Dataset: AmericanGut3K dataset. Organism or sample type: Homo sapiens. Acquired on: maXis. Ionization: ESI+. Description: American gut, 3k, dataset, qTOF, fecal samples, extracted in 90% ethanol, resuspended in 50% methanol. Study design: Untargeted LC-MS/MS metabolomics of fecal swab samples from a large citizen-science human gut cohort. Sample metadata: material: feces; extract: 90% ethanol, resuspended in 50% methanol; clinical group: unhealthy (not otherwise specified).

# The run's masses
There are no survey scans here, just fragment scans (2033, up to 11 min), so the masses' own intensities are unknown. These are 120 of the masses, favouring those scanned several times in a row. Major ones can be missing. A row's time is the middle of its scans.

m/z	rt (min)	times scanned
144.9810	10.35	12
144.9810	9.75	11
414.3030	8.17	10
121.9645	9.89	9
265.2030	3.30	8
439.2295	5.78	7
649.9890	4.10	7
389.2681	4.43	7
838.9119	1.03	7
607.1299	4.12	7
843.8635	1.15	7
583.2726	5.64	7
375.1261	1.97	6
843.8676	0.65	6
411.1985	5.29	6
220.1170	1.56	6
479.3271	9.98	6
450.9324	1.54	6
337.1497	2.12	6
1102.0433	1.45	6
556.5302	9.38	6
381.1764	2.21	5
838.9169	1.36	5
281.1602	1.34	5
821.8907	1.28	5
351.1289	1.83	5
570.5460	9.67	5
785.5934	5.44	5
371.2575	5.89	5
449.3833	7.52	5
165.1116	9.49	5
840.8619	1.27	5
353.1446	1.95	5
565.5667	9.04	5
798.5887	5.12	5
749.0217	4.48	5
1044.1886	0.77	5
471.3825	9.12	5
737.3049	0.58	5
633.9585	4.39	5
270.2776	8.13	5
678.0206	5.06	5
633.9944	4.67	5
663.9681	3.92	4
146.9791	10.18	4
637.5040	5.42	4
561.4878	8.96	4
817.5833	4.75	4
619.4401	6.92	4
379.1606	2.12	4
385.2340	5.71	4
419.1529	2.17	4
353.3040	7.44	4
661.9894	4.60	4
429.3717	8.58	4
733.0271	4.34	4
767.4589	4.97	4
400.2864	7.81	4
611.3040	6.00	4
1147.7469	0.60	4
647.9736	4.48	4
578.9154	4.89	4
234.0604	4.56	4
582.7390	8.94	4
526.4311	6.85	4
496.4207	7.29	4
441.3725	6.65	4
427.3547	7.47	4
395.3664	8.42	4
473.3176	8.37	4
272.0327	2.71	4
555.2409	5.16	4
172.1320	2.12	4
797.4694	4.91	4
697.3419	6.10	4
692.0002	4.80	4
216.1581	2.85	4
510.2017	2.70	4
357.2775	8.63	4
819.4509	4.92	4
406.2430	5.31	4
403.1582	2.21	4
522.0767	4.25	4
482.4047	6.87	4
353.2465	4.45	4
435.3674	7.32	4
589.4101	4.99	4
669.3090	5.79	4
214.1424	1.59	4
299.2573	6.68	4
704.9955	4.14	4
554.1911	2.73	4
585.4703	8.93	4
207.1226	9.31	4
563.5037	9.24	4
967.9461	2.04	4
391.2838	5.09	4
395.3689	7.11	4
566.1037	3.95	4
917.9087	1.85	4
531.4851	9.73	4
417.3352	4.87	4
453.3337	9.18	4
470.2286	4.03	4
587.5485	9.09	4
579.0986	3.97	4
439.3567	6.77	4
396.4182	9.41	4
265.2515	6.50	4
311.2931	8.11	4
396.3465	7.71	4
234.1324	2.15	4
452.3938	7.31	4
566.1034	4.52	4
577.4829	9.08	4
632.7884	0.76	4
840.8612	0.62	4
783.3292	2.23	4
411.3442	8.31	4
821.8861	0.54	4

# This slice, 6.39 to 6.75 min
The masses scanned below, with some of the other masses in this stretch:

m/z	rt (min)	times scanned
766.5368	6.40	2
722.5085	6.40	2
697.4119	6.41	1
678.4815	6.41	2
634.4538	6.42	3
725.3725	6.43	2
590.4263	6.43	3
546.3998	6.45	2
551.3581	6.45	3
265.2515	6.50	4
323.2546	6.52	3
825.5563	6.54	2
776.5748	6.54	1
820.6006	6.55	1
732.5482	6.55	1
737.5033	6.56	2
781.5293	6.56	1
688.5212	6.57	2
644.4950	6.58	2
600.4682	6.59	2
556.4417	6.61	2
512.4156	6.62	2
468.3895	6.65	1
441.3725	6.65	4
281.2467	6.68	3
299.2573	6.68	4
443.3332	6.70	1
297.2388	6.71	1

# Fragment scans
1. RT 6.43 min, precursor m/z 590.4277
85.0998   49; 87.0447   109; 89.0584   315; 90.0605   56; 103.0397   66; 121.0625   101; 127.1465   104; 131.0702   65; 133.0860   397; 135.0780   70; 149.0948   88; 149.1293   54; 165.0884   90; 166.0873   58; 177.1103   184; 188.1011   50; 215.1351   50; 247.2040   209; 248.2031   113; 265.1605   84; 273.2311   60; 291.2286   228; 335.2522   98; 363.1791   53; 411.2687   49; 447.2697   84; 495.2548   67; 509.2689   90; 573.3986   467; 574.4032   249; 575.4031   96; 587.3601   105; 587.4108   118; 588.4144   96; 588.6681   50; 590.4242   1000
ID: Ion C31H60NO9+, likely [M+NH4]+ of C31H56O9; structure open. (p = 0.75).
Chance of each structure for C31H56O9 [M+NH4]+:
- CCCCCCC(C)(C)c1ccc(OCCOCCOCCOCCOCCOCCOCCOCCO)cc1 (19%)
- CCCCCCCCCc1ccc(OCCOCCOCCOCCOCCOCCOCCOCCO)cc1 (18%)
- other (63%)
Fragment ions:
- 590.4242 C31H60NO9+ precursor
- 573.3986 C31H57O9+
- 291.2286 C19H31O2+
- 247.2040 C17H27O+
- 149.0948 C10H13O+
- 131.0702 C6H11O3+
- 127.1465 C9H19+
- 85.0998 C6H13+

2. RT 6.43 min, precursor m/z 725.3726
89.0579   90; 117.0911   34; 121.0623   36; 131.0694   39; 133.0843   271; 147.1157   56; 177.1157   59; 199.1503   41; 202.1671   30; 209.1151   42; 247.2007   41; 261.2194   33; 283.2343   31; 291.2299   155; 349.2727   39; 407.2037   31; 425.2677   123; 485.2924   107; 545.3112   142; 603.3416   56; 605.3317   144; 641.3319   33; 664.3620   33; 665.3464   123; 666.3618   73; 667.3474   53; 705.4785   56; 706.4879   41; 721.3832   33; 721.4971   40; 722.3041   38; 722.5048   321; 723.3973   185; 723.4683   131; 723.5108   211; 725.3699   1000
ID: Ion formula probably C35H58NaO14+. This scan alone may not settle the call. (p = 0.70).
Fragment ions:
- 725.3699 C35H58NaO14+ precursor
- 665.3464 C33H54NaO12+
- 605.3317 C33H49O10+
- 603.3416 C32H52NaO9+
- 545.3112 C24H49O13+
- 485.2924 C22H45O11+
- 349.2727 C22H37O3+
- 291.2299 C19H31O2+
- 261.2194 C18H29O+
- 247.2007 C15H28NaO+
- 209.1151 C12H17O3+
- 147.1157 C11H15+
- 133.0843 C6H13O3+
- 131.0694 C6H11O3+
- 121.0623 C6H10NaO+
- 117.0911 C6H13O2+
- 89.0579 C4H9O2+

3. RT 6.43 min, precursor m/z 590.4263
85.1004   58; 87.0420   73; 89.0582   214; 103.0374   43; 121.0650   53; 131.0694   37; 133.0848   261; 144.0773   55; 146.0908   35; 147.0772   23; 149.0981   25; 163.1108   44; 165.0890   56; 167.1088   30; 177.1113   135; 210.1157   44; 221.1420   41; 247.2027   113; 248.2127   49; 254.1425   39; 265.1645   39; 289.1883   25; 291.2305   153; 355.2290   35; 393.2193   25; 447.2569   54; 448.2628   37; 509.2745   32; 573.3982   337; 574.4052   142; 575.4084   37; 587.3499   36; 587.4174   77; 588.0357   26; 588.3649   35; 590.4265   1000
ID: Ion C31H60NO9+, likely [M+NH4]+ of C31H56O9; structure open. (p = 0.76).
Chance of each structure for C31H56O9 [M+NH4]+:
- CCCCCCC(C)(C)c1ccc(OCCOCCOCCOCCOCCOCCOCCOCCO)cc1 (19%)
- CCCCCCCCCc1ccc(OCCOCCOCCOCCOCCOCCOCCOCCO)cc1 (18%)
- other (63%)
Fragment ions:
- 590.4265 C31H60NO9+ precursor
- 573.3982 C31H57O9+
- 447.2569 C22H39O9+
- 355.2290 C16H35O8+
- 291.2305 C19H31O2+
- 248.2127 C17H28O+•
- 247.2027 C17H27O+
- 165.0890 C10H13O2+
- 163.1108 C11H15O+
- 131.0694 C6H11O3+
- 121.0650 C8H9O+
- 103.0374 C4H7O3+
- 85.1004 C6H13+

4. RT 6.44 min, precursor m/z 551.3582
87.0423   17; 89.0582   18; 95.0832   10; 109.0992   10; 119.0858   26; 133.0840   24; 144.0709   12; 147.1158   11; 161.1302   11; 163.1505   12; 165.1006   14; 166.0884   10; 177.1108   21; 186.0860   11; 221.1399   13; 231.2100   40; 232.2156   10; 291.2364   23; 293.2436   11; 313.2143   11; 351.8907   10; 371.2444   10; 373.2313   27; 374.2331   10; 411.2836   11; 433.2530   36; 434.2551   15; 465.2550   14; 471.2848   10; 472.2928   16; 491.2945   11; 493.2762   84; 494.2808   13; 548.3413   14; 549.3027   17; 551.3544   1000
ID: Ion formula probably C29H52NaO8+. This ion alone may not settle the call. (p = 0.69).
Fragment ions:
- 551.3544 C29H52NaO8+ precursor
- 493.2762 C25H42NaO8+
- 491.2945 C26H44NaO7+
- 433.2530 C23H38NaO6+
- 411.2836 C27H39O3+
- 373.2313 C21H34NaO4+
- 231.2100 C17H27+
- 161.1302 C12H17+
- 147.1158 C11H15+
- 119.0858 C9H11+
- 109.0992 C8H13+
- 87.0423 C4H7O2+

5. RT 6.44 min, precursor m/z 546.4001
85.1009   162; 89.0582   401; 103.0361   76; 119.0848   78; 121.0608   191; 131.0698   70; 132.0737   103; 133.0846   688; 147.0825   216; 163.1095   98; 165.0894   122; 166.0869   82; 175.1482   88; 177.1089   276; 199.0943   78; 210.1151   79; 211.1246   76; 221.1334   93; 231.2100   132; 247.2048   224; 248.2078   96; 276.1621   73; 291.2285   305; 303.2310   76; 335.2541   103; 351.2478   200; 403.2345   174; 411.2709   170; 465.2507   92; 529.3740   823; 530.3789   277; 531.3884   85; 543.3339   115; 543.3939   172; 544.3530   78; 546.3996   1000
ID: Ion C29H56NO8+, likely [M+NH4]+ of C29H52O8; structure open.

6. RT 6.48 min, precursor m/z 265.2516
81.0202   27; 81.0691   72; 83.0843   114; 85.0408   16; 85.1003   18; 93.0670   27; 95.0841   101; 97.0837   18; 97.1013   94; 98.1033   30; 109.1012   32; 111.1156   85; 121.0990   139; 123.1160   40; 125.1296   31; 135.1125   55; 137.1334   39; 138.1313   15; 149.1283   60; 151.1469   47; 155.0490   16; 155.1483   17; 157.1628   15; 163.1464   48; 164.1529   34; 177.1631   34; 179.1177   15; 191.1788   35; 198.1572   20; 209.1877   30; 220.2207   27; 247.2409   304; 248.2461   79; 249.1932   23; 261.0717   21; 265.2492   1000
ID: The ion is C18H33O+. (p = 1.00).
Fragment ions:
- 265.2492 C18H33O+ precursor
- 247.2409 C18H31+
- 209.1877 C14H25O+
- 191.1788 C14H23+
- 177.1631 C13H21+
- 163.1464 C12H19+
- 151.1469 C11H19+
- 123.1160 C9H15+
- 111.1156 C8H15+
- 109.1012 C8H13+
- 97.1013 C7H13+
- 95.0841 C7H11+
- 85.1003 C6H13+
- 83.0843 C6H11+
- 81.0691 C6H9+

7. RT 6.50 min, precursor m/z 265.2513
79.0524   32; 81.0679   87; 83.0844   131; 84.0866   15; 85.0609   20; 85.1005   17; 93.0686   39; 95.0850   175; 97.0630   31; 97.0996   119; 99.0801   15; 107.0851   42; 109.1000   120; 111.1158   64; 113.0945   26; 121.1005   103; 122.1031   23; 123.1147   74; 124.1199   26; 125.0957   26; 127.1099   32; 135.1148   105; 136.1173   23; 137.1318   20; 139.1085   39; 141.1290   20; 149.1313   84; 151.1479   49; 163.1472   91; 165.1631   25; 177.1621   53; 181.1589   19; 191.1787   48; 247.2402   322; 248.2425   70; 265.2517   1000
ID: The ion is C18H33O+. (p = 1.00). Likely class: Fatty Acyls.
Fragment ions:
- 265.2517 C18H33O+ precursor
- 247.2402 C18H31+
- 191.1787 C14H23+
- 177.1621 C13H21+
- 165.1631 C12H21+
- 163.1472 C12H19+
- 151.1479 C11H19+
- 149.1313 C11H17+
- 137.1318 C10H17+
- 135.1148 C10H15+
- 127.1099 C8H15O+
- 125.0957 C8H13O+
- 123.1147 C9H15+
- 121.1005 C9H13+
- 113.0945 C7H13O+
- 111.1158 C8H15+
- 109.1000 C8H13+
- 107.0851 C8H11+
- 99.0801 C6H11O+
- 97.0996 C7H13+
- 97.0630 C6H9O+
- 95.0850 C7H11+
- 93.0686 C7H9+
- 85.1005 C6H13+
- 83.0844 C6H11+
- 79.0524 C6H7+

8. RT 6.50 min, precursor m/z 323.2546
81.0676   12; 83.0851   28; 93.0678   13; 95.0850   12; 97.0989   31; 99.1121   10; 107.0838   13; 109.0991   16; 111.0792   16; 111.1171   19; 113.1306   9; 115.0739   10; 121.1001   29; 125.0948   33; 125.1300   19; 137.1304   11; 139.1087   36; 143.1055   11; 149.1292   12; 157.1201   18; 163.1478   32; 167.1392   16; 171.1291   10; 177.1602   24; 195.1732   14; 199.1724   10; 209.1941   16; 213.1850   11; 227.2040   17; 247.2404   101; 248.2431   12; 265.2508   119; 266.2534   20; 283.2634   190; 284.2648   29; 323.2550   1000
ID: Ion formula probably C18H36NaO3+. (p = 0.85).
Fragment ions:
- 323.2550 C18H36NaO3+ precursor
- 265.2508 C18H33O+
- 247.2404 C18H31+
- 195.1732 C13H23O+
- 167.1392 C9H20NaO+
- 163.1478 C12H19+
- 157.1201 C9H17O2+
- 143.1055 C8H15O2+
- 139.1087 C7H16NaO+
- 137.1304 C10H17+
- 125.0948 C8H13O+
- 121.1001 C9H13+
- 115.0739 C6H11O2+
- 113.1306 C8H17+
- 111.1171 C8H15+
- 111.0792 C7H11O+
- 107.0838 C8H11+
- 95.0850 C7H11+
- 83.0851 C6H11+

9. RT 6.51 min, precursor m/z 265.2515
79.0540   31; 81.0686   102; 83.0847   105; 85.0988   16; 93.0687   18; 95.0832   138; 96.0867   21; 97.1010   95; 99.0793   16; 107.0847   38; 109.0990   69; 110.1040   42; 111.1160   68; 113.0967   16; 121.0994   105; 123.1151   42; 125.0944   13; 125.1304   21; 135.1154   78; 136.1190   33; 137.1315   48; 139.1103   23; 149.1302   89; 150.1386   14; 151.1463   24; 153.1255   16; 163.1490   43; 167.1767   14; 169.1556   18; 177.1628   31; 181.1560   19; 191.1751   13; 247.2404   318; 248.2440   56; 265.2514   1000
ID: The ion is C18H33O+. (p = 1.00).
Fragment ions:
- 265.2514 C18H33O+ precursor
- 247.2404 C18H31+
- 181.1560 C12H21O+
- 177.1628 C13H21+
- 153.1255 C10H17O+
- 151.1463 C11H19+
- 149.1302 C11H17+
- 139.1103 C9H15O+
- 137.1315 C10H17+
- 135.1154 C10H15+
- 125.1304 C9H17+
- 125.0944 C8H13O+
- 123.1151 C9H15+
- 121.0994 C9H13+
- 111.1160 C8H15+
- 107.0847 C8H11+
- 99.0793 C6H11O+
- 97.1010 C7H13+
- 93.0687 C7H9+
- 83.0847 C6H11+
- 81.0686 C6H9+
- 79.0540 C6H7+

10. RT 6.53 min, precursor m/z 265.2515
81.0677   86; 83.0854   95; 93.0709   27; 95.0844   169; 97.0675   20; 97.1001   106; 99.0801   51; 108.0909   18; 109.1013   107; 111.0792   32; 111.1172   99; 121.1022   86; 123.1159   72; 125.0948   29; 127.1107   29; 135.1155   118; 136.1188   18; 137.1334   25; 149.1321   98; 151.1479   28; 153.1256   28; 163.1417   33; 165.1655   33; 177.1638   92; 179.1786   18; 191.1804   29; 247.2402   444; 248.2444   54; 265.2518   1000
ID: The ion is C18H33O+. (p = 1.00). Likely class: Fatty Acyls.
Fragment ions:
- 265.2518 C18H33O+ precursor
- 247.2402 C18H31+
- 179.1786 C13H23+
- 153.1256 C10H17O+
- 151.1479 C11H19+
- 149.1321 C11H17+
- 135.1155 C10H15+
- 127.1107 C8H15O+
- 125.0948 C8H13O+
- 123.1159 C9H15+
- 111.1172 C8H15+
- 111.0792 C7H11O+
- 109.1013 C8H13+
- 99.0801 C6H11O+
- 97.1001 C7H13+
- 95.0844 C7H11+
- 83.0854 C6H11+

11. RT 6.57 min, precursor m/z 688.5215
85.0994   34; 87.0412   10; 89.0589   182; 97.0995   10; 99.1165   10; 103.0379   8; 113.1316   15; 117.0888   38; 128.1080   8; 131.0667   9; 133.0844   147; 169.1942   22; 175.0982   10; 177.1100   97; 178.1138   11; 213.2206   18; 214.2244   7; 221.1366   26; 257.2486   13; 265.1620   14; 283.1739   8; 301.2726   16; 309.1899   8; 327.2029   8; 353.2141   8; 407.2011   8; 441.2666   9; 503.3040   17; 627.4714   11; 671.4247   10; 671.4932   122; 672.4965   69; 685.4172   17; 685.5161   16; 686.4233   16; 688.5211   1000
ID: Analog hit: Polidocanol | CCCCCCCCCCCCOCCOCCOCCOCCOCCOCCOCCOCCOCCO | [M+NH4]+ | delta +88.0524 | +C4H8O2. Formula C34H70O12, [M+NH4]+. The link is tentative.
Fragment ions:
- 688.5211 C34H74NO12+ precursor
- 671.4932 C34H71O12+
- 503.3040 C22H47O12+
- 353.2141 C16H33O8+
- 309.1899 C14H29O7+
- 301.2726 C18H37O3+
- 283.1739 C12H27O7+
- 265.1620 C12H25O6+
- 221.1366 C10H21O5+
- 213.2206 C14H29O+
- 177.1100 C8H17O4+
- 169.1942 C12H25+
- 133.0844 C6H13O3+
- 113.1316 C8H17+
- 99.1165 C7H15+
- 97.0995 C7H13+
- 89.0589 C4H9O2+
- 85.0994 C6H13+

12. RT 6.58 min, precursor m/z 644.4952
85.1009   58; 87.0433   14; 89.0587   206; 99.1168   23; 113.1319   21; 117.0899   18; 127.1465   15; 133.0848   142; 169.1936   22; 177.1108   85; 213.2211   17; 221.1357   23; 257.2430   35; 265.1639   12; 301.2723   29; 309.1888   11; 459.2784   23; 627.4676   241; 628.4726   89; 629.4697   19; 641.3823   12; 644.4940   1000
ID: Tentatively CCCCCCCCCCCCOCCOCCOCCOCCOCCOCCOCCOCCOCCOCCO or a related isomer (C32H66O11, [M+NH4]+). (p = 0.52).
Fragment ions:
- 644.4940 C32H70NO11+ precursor
- 627.4676 C32H67O11+
- 459.2784 C20H43O11+
- 309.1888 C14H29O7+
- 301.2723 C18H37O3+
- 265.1639 C12H25O6+
- 221.1357 C10H21O5+
- 213.2211 C14H29O+
- 177.1108 C8H17O4+
- 169.1936 C12H25+
- 133.0848 C6H13O3+
- 127.1465 C9H19+
- 117.0899 C6H13O2+
- 113.1319 C8H17+
- 99.1168 C7H15+
- 89.0587 C4H9O2+
- 87.0433 C4H7O2+
- 85.1009 C6H13+

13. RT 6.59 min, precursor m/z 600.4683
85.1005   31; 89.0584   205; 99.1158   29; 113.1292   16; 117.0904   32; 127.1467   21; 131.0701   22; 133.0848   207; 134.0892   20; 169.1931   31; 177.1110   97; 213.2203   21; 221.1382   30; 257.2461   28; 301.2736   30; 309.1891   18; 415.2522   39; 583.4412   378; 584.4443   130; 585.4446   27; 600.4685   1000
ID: Tentatively Polidocanol, CCCCCCCCCCCCOCCOCCOCCOCCOCCOCCOCCOCCOCCO or a related isomer (C30H62O10, [M+NH4]+). (p = 0.56).
Fragment ions:
- 600.4685 C30H66NO10+ precursor
- 583.4412 C30H63O10+
- 415.2522 C18H39O10+
- 309.1891 C14H29O7+
- 257.2461 C16H33O2+
- 221.1382 C10H21O5+
- 213.2203 C14H29O+
- 177.1110 C8H17O4+
- 169.1931 C12H25+
- 133.0848 C6H13O3+
- 131.0701 C6H11O3+
- 127.1467 C9H19+
- 117.0904 C6H13O2+
- 99.1158 C7H15+
- 89.0584 C4H9O2+
- 85.1005 C6H13+

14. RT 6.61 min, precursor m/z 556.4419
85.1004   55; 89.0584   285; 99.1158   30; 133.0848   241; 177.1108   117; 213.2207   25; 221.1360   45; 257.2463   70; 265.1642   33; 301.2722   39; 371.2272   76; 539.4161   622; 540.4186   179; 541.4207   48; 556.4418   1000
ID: The ion is C28H62NO9+.

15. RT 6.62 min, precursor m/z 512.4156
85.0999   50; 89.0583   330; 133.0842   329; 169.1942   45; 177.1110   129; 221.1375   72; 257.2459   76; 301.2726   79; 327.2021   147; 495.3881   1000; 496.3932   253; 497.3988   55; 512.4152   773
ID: Tentatively Dodecylheptaglycol, CCCCCCCCCCCCOCCOCCOCCOCCOCCOCCOCCO or a related isomer (C26H54O8, [M+NH4]+). (p = 0.69).
Fragment ions:
- 495.3881 C26H55O8+
- 257.2459 C16H33O2+
- 221.1375 C10H21O5+
- 177.1110 C8H17O4+
- 169.1942 C12H25+
- 133.0842 C6H13O3+
- 89.0583 C4H9O2+
- 85.0999 C6H13+

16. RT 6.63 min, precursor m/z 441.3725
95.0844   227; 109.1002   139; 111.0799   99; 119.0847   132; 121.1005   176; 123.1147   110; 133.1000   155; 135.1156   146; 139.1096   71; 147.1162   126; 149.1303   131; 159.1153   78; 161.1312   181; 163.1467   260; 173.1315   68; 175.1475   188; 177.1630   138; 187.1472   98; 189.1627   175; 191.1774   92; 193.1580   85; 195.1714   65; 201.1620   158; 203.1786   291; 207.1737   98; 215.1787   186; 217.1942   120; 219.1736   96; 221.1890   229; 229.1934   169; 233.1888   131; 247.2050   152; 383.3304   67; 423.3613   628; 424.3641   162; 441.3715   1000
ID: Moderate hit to Soyaspongenol C, CC1(C)C=CC2(C)CCC3(C)C(=CCC4C5(C)CCC(O)C(C)(CO)C5CCC43C)C2C1; C30H48O2 as [M+H]+. The formula is firmer than the structure. Compound class: Lipids and lipid-like molecules / Prenol lipids.
Fragment ions:
- 441.3715 C30H49O2+ precursor
- 423.3613 C30H47O+
- 247.2050 C17H27O+
- 233.1888 C16H25O+
- 229.1934 C17H25+
- 221.1890 C15H25O+
- 219.1736 C15H23O+
- 217.1942 C16H25+
- 215.1787 C16H23+
- 203.1786 C15H23+
- 201.1620 C15H21+
- 191.1774 C14H23+
- 189.1627 C14H21+
- 187.1472 C14H19+
- 177.1630 C13H21+
- 175.1475 C13H19+
- 173.1315 C13H17+
- 163.1467 C12H19+
- 161.1312 C12H17+
- 159.1153 C12H15+
- 149.1303 C11H17+
- 147.1162 C11H15+
- 135.1156 C10H15+
- 133.1000 C10H13+
- 123.1147 C9H15+
- 121.1005 C9H13+
- 119.0847 C9H11+
- 111.0799 C7H11O+
- 109.1002 C8H13+
- 95.0844 C7H11+

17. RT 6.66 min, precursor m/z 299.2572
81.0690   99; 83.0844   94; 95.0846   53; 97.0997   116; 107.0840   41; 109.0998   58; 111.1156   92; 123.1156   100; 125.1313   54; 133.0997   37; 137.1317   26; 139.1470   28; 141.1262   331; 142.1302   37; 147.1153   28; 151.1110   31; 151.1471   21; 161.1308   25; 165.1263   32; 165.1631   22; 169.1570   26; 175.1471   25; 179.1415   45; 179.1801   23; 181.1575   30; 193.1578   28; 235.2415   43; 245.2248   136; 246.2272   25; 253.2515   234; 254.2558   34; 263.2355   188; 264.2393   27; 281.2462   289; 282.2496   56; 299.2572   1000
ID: The ion is C18H35O3+. (p = 1.00). Likely class: Fatty Acyls.
Fragment ions:
- 299.2572 C18H35O3+ precursor
- 281.2462 C18H33O2+
- 263.2355 C18H31O+
- 253.2515 C17H33O+
- 245.2248 C18H29+
- 235.2415 C17H31+
- 181.1575 C12H21O+
- 169.1570 C11H21O+
- 165.1631 C12H21+
- 161.1308 C12H17+
- 151.1471 C11H19+
- 151.1110 C10H15O+
- 147.1153 C11H15+
- 141.1262 C9H17O+
- 139.1470 C10H19+
- 137.1317 C10H17+
- 133.0997 C10H13+
- 125.1313 C9H17+
- 123.1156 C9H15+
- 111.1156 C8H15+
- 109.0998 C8H13+
- 107.0840 C8H11+
- 97.0997 C7H13+
- 95.0846 C7H11+
- 83.0844 C6H11+
- 81.0690 C6H9+

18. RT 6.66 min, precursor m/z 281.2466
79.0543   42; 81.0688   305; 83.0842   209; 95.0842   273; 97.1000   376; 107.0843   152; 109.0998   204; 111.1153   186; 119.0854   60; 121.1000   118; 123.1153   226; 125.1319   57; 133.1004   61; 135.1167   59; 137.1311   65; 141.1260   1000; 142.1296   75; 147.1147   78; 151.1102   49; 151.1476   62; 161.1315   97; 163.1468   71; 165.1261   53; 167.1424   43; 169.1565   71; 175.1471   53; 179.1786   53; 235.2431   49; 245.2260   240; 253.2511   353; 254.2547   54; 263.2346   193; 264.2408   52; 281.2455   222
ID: The ion is C18H33O2+. (p = 1.00).
Fragment ions:
- 281.2455 C18H33O2+ precursor
- 263.2346 C18H31O+
- 253.2511 C17H33O+
- 245.2260 C18H29+
- 179.1786 C13H23+
- 169.1565 C11H21O+
- 167.1424 C11H19O+
- 165.1261 C11H17O+
- 163.1468 C12H19+
- 151.1476 C11H19+
- 151.1102 C10H15O+
- 147.1147 C11H15+
- 141.1260 C9H17O+
- 137.1311 C10H17+
- 135.1167 C10H15+
- 133.1004 C10H13+
- 125.1319 C9H17+
- 123.1153 C9H15+
- 121.1000 C9H13+
- 119.0854 C9H11+
- 111.1153 C8H15+
- 109.0998 C8H13+
- 107.0843 C8H11+
- 97.1000 C7H13+
- 95.0842 C7H11+
- 83.0842 C6H11+
- 81.0688 C6H9+
- 79.0543 C6H7+

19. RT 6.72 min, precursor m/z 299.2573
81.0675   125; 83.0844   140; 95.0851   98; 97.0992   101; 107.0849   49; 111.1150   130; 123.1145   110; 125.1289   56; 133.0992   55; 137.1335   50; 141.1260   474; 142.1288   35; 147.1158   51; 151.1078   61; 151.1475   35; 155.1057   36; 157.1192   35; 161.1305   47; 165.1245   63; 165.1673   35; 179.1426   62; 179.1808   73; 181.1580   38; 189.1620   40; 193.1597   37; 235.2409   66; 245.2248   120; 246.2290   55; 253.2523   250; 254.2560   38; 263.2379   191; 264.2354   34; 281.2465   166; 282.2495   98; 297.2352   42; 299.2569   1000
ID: Ion C18H35O3+, likely [M+H]+ of C18H34O3; structure open. (p = 0.87).
Chance of each structure for C18H34O3 [M+H]+:
- 10-Oxooctadecanoic acid, CCCCCCCCC(=O)CCCCCCCCC(=O)O (26%)
- FA 18:1+1O, CCCCCCCCC1OC1CCCCCCCC(=O)O (5%)
- other (69%)
Fragment ions:
- 299.2569 C18H35O3+ precursor
- 281.2465 C18H33O2+
- 253.2523 C17H33O+
- 245.2248 C18H29+
- 235.2409 C17H31+
- 181.1580 C12H21O+
- 161.1305 C12H17+
- 155.1057 C9H15O2+
- 151.1475 C11H19+
- 147.1158 C11H15+
- 141.1260 C9H17O+
- 133.0992 C10H13+
- 111.1150 C8H15+
- 107.0849 C8H11+
- 97.0992 C7H13+
- 95.0851 C7H11+
- 83.0844 C6H11+

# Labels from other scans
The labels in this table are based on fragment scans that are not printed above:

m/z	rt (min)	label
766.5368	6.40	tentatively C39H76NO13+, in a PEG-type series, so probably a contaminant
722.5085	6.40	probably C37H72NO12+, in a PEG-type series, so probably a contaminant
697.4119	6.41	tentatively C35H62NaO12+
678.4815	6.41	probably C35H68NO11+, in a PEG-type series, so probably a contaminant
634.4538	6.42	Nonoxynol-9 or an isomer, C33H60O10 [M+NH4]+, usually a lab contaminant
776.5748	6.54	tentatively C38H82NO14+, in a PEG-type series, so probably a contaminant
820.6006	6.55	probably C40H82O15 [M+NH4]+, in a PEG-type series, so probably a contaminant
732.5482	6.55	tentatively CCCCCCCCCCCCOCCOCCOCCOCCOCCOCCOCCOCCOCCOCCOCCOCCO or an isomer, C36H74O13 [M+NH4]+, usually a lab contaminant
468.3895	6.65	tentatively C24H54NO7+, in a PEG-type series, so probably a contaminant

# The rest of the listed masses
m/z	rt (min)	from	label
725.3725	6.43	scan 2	tentatively C35H58NaO14+
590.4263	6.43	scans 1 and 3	probably C31H56O9 [M+NH4]+, in a PEG-type series, so probably a contaminant
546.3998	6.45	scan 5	probably C29H52O8 [M+NH4]+, in a PEG-type series, so probably a contaminant
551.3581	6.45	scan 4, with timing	probably [M+Na]+ of the molecule that gives 546.3998 (C29H52O8), in a PEG-type series, so probably a contaminant
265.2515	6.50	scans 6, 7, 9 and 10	C18H33O+
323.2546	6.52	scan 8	tentatively C18H36NaO3+
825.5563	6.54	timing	probably [M+Na]+ of the molecule that gives 820.6006 (C40H82O15), in a PEG-type series, so probably a contaminant
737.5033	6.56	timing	probably [M+Na]+ of the molecule that gives 732.5482 (C36H74O13), usually a lab contaminant
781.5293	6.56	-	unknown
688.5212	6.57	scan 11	probably C34H70O12 [M+NH4]+, in a PEG-type series, so probably a contaminant
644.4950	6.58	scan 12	tentatively CCCCCCCCCCCCOCCOCCOCCOCCOCCOCCOCCOCCOCCOCCO or an isomer, C32H66O11 [M+NH4]+, usually a lab contaminant
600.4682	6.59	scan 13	tentatively Polidocanol or an isomer, C30H62O10 [M+NH4]+, usually a lab contaminant
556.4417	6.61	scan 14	probably C28H62NO9+, in a PEG-type series, so probably a contaminant
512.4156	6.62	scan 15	tentatively Dodecylheptaglycol or an isomer, C26H54O8 [M+NH4]+, usually a lab contaminant
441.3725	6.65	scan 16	tentatively Soyaspongenol C or an isomer, C30H48O2 [M+H]+
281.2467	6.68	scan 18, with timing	probably [M+H-H2O]+ of the molecule that gives 299.2573 (C18H34O3)
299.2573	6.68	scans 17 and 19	probably C18H34O3 [M+H]+
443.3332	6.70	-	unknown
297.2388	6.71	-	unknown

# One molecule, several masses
- At 6.45 min, 2 masses probably come from one molecule, C29H52O8, in a PEG-type series, so probably a contaminant: 546.3998 [M+NH4]+ and 551.3581 [M+Na]+.
- At 6.55 min, 2 masses probably come from one molecule, C40H82O15, in a PEG-type series, so probably a contaminant: 820.6006 [M+NH4]+ and 825.5563 [M+Na]+.
- At 6.55 min, 2 masses probably come from one molecule, tentatively CCCCCCCCCCCCOCCOCCOCCOCCOCCOCCOCCOCCOCCOCCOCCOCCO or an isomer (C36H74O13), usually a lab contaminant: 732.5482 [M+NH4]+ and 737.5033 [M+Na]+.
- At 6.68 min, 2 masses probably come from one molecule, C18H34O3: 299.2573 [M+H]+ and 281.2467 [M+H-H2O]+.